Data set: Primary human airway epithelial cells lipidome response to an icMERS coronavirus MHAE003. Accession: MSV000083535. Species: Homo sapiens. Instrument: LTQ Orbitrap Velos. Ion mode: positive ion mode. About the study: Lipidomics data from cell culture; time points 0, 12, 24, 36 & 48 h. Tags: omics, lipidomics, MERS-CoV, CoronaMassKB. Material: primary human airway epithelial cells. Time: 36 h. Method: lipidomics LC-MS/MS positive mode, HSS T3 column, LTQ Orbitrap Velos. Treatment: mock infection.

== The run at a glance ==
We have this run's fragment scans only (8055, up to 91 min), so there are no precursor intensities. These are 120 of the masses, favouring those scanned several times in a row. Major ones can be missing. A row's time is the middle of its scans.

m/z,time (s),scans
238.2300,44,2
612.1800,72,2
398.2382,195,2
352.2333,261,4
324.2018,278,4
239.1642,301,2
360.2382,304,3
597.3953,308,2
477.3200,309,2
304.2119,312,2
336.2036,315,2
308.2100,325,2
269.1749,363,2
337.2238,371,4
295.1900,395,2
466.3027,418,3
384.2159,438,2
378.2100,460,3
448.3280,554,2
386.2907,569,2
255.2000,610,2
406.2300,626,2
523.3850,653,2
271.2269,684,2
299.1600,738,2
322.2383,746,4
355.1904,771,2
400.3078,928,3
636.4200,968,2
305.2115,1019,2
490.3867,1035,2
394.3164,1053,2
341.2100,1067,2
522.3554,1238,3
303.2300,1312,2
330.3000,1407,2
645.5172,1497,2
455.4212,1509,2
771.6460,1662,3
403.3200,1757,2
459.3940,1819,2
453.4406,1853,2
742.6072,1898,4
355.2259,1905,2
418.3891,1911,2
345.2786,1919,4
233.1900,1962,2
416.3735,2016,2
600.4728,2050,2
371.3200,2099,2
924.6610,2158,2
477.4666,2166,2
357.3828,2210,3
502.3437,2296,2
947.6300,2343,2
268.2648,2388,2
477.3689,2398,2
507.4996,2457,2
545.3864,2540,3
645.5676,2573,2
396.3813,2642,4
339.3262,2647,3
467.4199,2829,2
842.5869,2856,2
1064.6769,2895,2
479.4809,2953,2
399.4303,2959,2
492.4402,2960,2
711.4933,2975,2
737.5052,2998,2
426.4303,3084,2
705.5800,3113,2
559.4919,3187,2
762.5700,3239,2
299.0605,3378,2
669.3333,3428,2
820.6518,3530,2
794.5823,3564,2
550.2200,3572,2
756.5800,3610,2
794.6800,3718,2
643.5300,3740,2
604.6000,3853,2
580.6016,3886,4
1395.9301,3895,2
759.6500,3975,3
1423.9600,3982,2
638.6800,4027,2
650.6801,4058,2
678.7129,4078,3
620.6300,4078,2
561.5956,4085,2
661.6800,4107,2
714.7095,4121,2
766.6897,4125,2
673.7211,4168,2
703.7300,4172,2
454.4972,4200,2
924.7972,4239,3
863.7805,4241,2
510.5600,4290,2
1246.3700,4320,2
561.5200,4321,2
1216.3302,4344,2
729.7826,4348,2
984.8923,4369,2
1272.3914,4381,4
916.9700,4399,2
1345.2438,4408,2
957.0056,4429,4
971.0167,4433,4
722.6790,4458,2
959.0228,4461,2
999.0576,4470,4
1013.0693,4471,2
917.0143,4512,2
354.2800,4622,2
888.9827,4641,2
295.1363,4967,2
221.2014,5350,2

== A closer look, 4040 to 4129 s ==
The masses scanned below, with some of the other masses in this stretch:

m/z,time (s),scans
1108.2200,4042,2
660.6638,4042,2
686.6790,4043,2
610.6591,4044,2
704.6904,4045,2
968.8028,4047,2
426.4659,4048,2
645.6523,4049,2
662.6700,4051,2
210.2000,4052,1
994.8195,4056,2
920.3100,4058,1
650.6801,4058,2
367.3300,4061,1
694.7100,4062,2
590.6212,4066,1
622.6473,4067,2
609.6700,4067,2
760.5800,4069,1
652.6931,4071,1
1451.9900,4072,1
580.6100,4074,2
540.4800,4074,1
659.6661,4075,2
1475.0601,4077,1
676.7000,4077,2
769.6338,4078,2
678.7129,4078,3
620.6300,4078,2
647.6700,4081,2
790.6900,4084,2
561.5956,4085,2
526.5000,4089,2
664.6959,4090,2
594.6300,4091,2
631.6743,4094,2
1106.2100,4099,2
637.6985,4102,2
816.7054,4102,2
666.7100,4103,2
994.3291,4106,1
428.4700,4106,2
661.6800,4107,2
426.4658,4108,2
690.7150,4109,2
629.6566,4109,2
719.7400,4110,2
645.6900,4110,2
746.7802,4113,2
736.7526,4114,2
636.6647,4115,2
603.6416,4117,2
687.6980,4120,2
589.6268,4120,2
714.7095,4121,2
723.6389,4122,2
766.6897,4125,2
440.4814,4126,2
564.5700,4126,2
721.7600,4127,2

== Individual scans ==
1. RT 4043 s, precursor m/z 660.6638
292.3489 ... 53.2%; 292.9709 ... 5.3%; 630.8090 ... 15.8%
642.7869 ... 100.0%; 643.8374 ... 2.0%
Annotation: Composition C44H86NO2+; not identified further. This scan alone may not settle the call. Much of the strong signal is not assigned to this ion.

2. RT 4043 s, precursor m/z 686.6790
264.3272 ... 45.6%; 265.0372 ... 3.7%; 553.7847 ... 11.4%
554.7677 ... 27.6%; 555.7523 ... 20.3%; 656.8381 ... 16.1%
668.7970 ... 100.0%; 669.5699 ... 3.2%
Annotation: Composition C46H88NO2+; not identified further. This scan alone may not settle the call. Much of the strong signal is not assigned to this ion.

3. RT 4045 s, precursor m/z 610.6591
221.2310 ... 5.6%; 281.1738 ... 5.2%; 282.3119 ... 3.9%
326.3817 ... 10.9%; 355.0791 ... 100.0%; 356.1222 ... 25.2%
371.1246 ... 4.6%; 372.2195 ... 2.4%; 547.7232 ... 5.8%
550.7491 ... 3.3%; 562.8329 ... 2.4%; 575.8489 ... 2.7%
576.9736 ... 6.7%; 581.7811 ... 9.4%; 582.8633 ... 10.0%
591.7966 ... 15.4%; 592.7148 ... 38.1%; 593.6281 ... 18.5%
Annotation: Reads as siloxane background ion. This scan alone may not settle the call.

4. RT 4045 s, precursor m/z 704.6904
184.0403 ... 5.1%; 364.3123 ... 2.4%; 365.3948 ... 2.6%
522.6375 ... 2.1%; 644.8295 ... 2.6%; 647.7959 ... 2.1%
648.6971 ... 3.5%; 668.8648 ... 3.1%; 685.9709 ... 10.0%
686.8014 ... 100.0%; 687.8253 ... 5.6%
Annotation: Ion formula probably C46H90NO3+. Another ion of the same compound would help confirm this. Much of the strong signal is not assigned to this ion.

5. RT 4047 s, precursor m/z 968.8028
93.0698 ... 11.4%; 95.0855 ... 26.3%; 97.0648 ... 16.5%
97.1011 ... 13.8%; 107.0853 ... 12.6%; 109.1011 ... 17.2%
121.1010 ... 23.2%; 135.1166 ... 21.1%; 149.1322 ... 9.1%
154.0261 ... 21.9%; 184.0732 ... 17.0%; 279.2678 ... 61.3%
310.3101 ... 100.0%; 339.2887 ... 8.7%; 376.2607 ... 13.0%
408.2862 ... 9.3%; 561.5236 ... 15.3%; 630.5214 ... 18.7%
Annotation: Likely formula C57H110NO8P ([M+H]+, ion C57H111NO8P+).
Ranked candidates for C57H110NO8P [M+H]+: 0.10 CCCCCCCCC=CCCCCCCCC(=O)OC(COC=CCCCCCCCCCCCCCC)COP(=O)(O)OCCNC(=O)CCCCCCCCCCCCCCCCC; 0.90 other
Annotated peaks: 93.0698 = C7H9+; 95.0855 = C7H11+; 97.0648 = C6H9O+; 97.1011 = C7H13+; 107.0853 = C8H11+; 109.1011 = C8H13+; 121.1010 = C9H13+; 135.1166 = C10H15+; 149.1322 = C11H17+; 154.0261 = C3H9NO4P+; 184.0732 = C5H15NO4P+; 279.2678 = C19H35O+; 310.3101 = C20H40NO+; 339.2887 = C21H39O3+; 408.2862 = C20H43NO5P+; 561.5236 = C37H69O3+; 630.5214 = C36H73NO5P+

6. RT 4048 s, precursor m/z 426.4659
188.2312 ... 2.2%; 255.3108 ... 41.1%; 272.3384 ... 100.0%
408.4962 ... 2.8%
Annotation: Ion formula probably C28H60NO+. Much of the strong signal is not assigned to this ion.

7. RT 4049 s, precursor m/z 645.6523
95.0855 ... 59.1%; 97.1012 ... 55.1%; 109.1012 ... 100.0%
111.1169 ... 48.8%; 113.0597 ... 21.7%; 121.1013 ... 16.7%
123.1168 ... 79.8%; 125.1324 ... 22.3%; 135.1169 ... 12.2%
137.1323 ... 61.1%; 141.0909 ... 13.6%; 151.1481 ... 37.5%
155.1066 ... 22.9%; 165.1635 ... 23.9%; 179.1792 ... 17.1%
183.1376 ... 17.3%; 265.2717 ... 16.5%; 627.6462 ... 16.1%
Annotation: Ion formula probably C44H85O2+.
Annotated peaks: 95.0855 = C7H11+; 97.1012 = C7H13+; 109.1012 = C8H13+; 111.1169 = C8H15+; 113.0597 = C6H9O2+; 121.1013 = C9H13+; 123.1168 = C9H15+; 125.1324 = C9H17+; 135.1169 = C10H15+; 137.1323 = C10H17+; 141.0909 = C8H13O2+; 151.1481 = C11H19+; 155.1066 = C9H15O2+; 165.1635 = C12H21+; 179.1792 = C13H23+; 183.1376 = C11H19O2+; 627.6462 = C44H83O+ (loss of H2O)

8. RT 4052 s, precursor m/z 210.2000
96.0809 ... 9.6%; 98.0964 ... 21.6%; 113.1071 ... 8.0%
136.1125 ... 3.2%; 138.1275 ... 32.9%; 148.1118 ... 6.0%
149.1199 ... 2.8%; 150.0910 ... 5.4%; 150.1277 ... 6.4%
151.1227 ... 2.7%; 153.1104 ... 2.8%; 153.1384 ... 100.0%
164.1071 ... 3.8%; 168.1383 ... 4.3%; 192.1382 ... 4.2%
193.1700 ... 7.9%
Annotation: Unassigned.

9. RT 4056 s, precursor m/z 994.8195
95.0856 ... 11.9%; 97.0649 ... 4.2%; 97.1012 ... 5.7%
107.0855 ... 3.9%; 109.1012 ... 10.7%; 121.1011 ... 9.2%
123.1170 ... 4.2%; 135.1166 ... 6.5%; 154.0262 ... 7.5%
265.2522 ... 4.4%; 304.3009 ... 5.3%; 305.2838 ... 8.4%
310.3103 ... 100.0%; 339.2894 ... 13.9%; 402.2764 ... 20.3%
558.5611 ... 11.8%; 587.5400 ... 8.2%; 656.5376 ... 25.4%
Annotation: Likely formula C59H112NO8P ([M+H]+, ion C59H113NO8P+).
Annotated peaks: 95.0856 = C7H11+; 97.0649 = C6H9O+; 97.1012 = C7H13+; 109.1012 = C8H13+; 121.1011 = C9H13+; 123.1170 = C9H15+; 135.1166 = C10H15+; 154.0262 = C3H9NO4P+; 265.2522 = C18H33O+; 304.3009 = C21H38N+; 305.2838 = C21H37O+; 310.3103 = C20H40NO+; 339.2894 = C21H39O3+; 558.5611 = C38H72NO+; 587.5400 = C39H71O3+; 656.5376 = C38H75NO5P+

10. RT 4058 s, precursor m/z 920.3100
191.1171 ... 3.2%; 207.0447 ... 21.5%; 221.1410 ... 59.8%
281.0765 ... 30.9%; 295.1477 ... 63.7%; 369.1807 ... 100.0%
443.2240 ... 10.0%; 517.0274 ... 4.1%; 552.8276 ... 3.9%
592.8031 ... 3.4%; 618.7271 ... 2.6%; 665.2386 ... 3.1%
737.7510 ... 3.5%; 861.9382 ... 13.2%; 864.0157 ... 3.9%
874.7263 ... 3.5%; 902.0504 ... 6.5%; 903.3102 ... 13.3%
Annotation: Reads as siloxane background ion. This scan alone may not settle the call.

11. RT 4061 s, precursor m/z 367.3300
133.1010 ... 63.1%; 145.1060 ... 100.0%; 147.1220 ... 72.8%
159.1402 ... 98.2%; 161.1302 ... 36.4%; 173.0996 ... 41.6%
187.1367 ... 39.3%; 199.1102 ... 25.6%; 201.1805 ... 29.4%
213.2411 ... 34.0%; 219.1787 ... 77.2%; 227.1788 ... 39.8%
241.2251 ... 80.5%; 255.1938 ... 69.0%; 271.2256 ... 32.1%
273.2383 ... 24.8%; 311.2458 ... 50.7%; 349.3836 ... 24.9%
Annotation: Fragments with one fitting formula: 133.1010 C10H13+.

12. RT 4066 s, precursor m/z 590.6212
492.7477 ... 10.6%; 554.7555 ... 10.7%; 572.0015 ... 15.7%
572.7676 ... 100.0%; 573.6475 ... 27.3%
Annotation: Ion formula probably C40H80NO+.

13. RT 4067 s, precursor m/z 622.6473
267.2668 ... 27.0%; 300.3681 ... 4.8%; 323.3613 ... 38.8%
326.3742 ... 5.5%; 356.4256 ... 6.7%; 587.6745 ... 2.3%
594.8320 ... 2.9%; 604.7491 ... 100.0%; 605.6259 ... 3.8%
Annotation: Ion formula probably C41H84NO2+. Much of the strong signal is not assigned to this ion.

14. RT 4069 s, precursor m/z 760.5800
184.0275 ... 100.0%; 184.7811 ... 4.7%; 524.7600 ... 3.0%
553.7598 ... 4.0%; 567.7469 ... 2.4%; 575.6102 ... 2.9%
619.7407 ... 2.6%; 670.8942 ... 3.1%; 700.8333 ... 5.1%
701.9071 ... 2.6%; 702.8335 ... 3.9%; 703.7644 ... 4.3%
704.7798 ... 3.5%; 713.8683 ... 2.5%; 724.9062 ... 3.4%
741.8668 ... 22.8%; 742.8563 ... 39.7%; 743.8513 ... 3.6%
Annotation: Ion formula probably C42H83NO8P+. Likely class: Glycerophospholipids. This scan alone may not settle the call.
Annotated peaks: 184.0275 = C8H9O3P+•

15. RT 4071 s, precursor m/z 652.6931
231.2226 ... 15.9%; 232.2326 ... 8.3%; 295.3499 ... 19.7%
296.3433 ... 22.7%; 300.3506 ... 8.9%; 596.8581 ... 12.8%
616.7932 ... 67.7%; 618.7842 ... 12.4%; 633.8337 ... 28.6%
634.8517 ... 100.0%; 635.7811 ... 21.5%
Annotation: Reads as inorganic or metal-containing ion. This scan alone may not settle the call.

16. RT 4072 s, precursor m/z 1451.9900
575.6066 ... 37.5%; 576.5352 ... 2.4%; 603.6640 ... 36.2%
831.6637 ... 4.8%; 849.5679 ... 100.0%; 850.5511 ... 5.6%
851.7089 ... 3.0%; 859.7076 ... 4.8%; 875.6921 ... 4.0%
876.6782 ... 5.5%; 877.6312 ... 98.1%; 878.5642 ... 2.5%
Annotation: Ion formula probably C79H146NaO17P2+. This scan alone may not settle the call. Much of the strong signal is not assigned to this ion.

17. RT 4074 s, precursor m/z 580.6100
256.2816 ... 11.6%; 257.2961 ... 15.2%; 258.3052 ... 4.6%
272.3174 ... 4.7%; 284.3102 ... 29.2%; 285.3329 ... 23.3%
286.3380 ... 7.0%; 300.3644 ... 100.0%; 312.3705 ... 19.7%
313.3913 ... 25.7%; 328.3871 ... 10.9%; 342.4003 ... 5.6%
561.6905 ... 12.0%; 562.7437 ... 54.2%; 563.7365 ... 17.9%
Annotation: Reads as inorganic or metal-containing ion. This scan alone may not settle the call.

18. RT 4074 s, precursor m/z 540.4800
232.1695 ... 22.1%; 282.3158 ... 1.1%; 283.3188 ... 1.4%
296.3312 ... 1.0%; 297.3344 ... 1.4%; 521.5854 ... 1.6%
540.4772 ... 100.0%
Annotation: Candidate ion formulas, none certain: C36H62NO2+, score 0.18.

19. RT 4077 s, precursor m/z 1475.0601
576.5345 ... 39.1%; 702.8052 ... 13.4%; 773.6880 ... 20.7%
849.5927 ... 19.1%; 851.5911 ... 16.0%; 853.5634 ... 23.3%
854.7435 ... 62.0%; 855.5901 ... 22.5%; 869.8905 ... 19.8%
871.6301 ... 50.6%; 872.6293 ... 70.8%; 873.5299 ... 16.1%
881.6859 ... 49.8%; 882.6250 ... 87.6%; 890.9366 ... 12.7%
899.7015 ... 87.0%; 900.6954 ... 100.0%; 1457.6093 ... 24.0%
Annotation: Ion formula probably C81H154NO17P2+. Another ion of the same compound would help confirm this. Much of the strong signal is not assigned to this ion.

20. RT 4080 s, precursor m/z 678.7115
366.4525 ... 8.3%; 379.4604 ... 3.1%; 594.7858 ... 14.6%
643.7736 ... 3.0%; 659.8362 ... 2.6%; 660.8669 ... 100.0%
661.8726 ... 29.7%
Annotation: Reads as inorganic or metal-containing ion. This scan alone may not settle the call.

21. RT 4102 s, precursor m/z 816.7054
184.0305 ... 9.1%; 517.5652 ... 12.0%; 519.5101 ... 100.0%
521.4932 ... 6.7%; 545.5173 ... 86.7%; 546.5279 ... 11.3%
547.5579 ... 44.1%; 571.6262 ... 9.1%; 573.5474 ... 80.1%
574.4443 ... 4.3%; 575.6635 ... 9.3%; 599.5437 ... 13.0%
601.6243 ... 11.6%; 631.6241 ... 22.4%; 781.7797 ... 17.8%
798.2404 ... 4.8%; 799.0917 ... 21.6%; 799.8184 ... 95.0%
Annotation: Ion formula probably C51H94NO6+. Likely class: Glycerolipids.
Annotated peaks: 519.5101 = C35H67O2+; 521.4932 = C34H65O3+; 546.5279 = C36H68NO2+; 573.5474 = C35H73O5+; 574.4443 = C35H60NO5+; 599.5437 = C40H71O3+; 601.6243 = C42H81O+

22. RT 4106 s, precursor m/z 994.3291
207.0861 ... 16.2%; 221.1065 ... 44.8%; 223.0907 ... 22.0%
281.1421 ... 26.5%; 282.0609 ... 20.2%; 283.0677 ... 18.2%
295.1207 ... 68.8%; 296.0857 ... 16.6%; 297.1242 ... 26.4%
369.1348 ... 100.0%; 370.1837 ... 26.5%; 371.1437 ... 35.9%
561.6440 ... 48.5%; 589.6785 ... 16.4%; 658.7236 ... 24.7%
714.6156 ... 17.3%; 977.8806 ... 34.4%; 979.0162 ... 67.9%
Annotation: Reads as siloxane background ion. This scan alone may not settle the call.

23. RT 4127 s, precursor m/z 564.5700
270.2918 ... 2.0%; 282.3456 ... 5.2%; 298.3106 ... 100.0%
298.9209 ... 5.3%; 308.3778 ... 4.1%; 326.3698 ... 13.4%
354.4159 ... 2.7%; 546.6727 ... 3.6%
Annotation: Ion formula probably C37H74NO2+. This scan alone may not settle the call.
Annotated peaks: 298.3106 = C19H40NO+

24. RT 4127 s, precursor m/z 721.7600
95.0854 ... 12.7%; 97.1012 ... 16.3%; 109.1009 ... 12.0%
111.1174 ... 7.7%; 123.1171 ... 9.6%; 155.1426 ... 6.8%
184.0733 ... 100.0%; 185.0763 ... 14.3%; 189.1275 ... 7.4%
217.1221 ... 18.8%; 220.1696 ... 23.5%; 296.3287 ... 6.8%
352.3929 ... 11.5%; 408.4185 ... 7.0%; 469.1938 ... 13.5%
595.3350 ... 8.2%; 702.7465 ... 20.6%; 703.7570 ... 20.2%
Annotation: Fragments with one fitting formula: 123.1171 C9H15+, 111.1174 C8H15+, 109.1009 C8H13+, 97.1012 C7H13+, 95.0854 C7H11+.

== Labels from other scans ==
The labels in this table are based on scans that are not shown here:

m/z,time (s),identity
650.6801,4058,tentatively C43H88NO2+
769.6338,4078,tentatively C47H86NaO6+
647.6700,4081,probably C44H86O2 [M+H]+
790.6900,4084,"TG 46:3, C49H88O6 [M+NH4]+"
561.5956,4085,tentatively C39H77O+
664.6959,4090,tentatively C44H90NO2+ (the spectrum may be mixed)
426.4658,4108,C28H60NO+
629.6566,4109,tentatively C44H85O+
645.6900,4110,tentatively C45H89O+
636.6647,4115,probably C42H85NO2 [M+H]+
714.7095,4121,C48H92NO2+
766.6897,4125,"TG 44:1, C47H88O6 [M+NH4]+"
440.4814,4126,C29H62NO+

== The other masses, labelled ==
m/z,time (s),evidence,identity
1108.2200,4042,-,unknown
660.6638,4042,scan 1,probably C44H86NO2+ (the spectrum may be mixed)
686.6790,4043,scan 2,probably C46H88NO2+ (the spectrum may be mixed)
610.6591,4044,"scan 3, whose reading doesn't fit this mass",unknown
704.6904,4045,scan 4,tentatively C46H90NO3+ (the spectrum may be mixed)
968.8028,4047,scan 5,probably C57H110NO8P [M+H]+
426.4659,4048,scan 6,tentatively C28H60NO+ (the spectrum may be mixed)
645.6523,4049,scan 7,tentatively C44H85O2+
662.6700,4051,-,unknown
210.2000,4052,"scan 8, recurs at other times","unknown (perhaps background, or a peak's tail)"
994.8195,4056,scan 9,probably C59H112NO8P [M+H]+
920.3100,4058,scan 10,probably a siloxane background ion
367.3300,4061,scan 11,unknown
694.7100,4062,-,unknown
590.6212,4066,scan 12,tentatively C40H80NO+
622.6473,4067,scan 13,tentatively C41H84NO2+ (the spectrum may be mixed)
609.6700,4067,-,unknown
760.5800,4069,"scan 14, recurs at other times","tentatively C42H83NO8P+ (perhaps background, or a peak's tail)"
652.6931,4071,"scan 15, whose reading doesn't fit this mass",unknown
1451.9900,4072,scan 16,tentatively C79H146NaO17P2+ (the spectrum may be mixed)
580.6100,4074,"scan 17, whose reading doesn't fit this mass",unknown
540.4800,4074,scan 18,unknown
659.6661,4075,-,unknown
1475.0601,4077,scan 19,tentatively C81H154NO17P2+ (the spectrum may be mixed)
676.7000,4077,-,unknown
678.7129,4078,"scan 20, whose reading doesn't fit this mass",unknown
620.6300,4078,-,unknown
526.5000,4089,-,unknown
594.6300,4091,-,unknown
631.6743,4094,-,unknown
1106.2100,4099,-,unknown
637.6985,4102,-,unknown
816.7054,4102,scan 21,tentatively C51H94NO6+
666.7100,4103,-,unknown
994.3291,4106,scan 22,probably a siloxane background ion
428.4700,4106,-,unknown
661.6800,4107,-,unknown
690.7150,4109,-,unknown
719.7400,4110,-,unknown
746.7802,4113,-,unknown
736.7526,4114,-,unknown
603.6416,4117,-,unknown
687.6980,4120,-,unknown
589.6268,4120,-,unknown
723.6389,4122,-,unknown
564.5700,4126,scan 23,tentatively C37H74NO2+
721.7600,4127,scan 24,unknown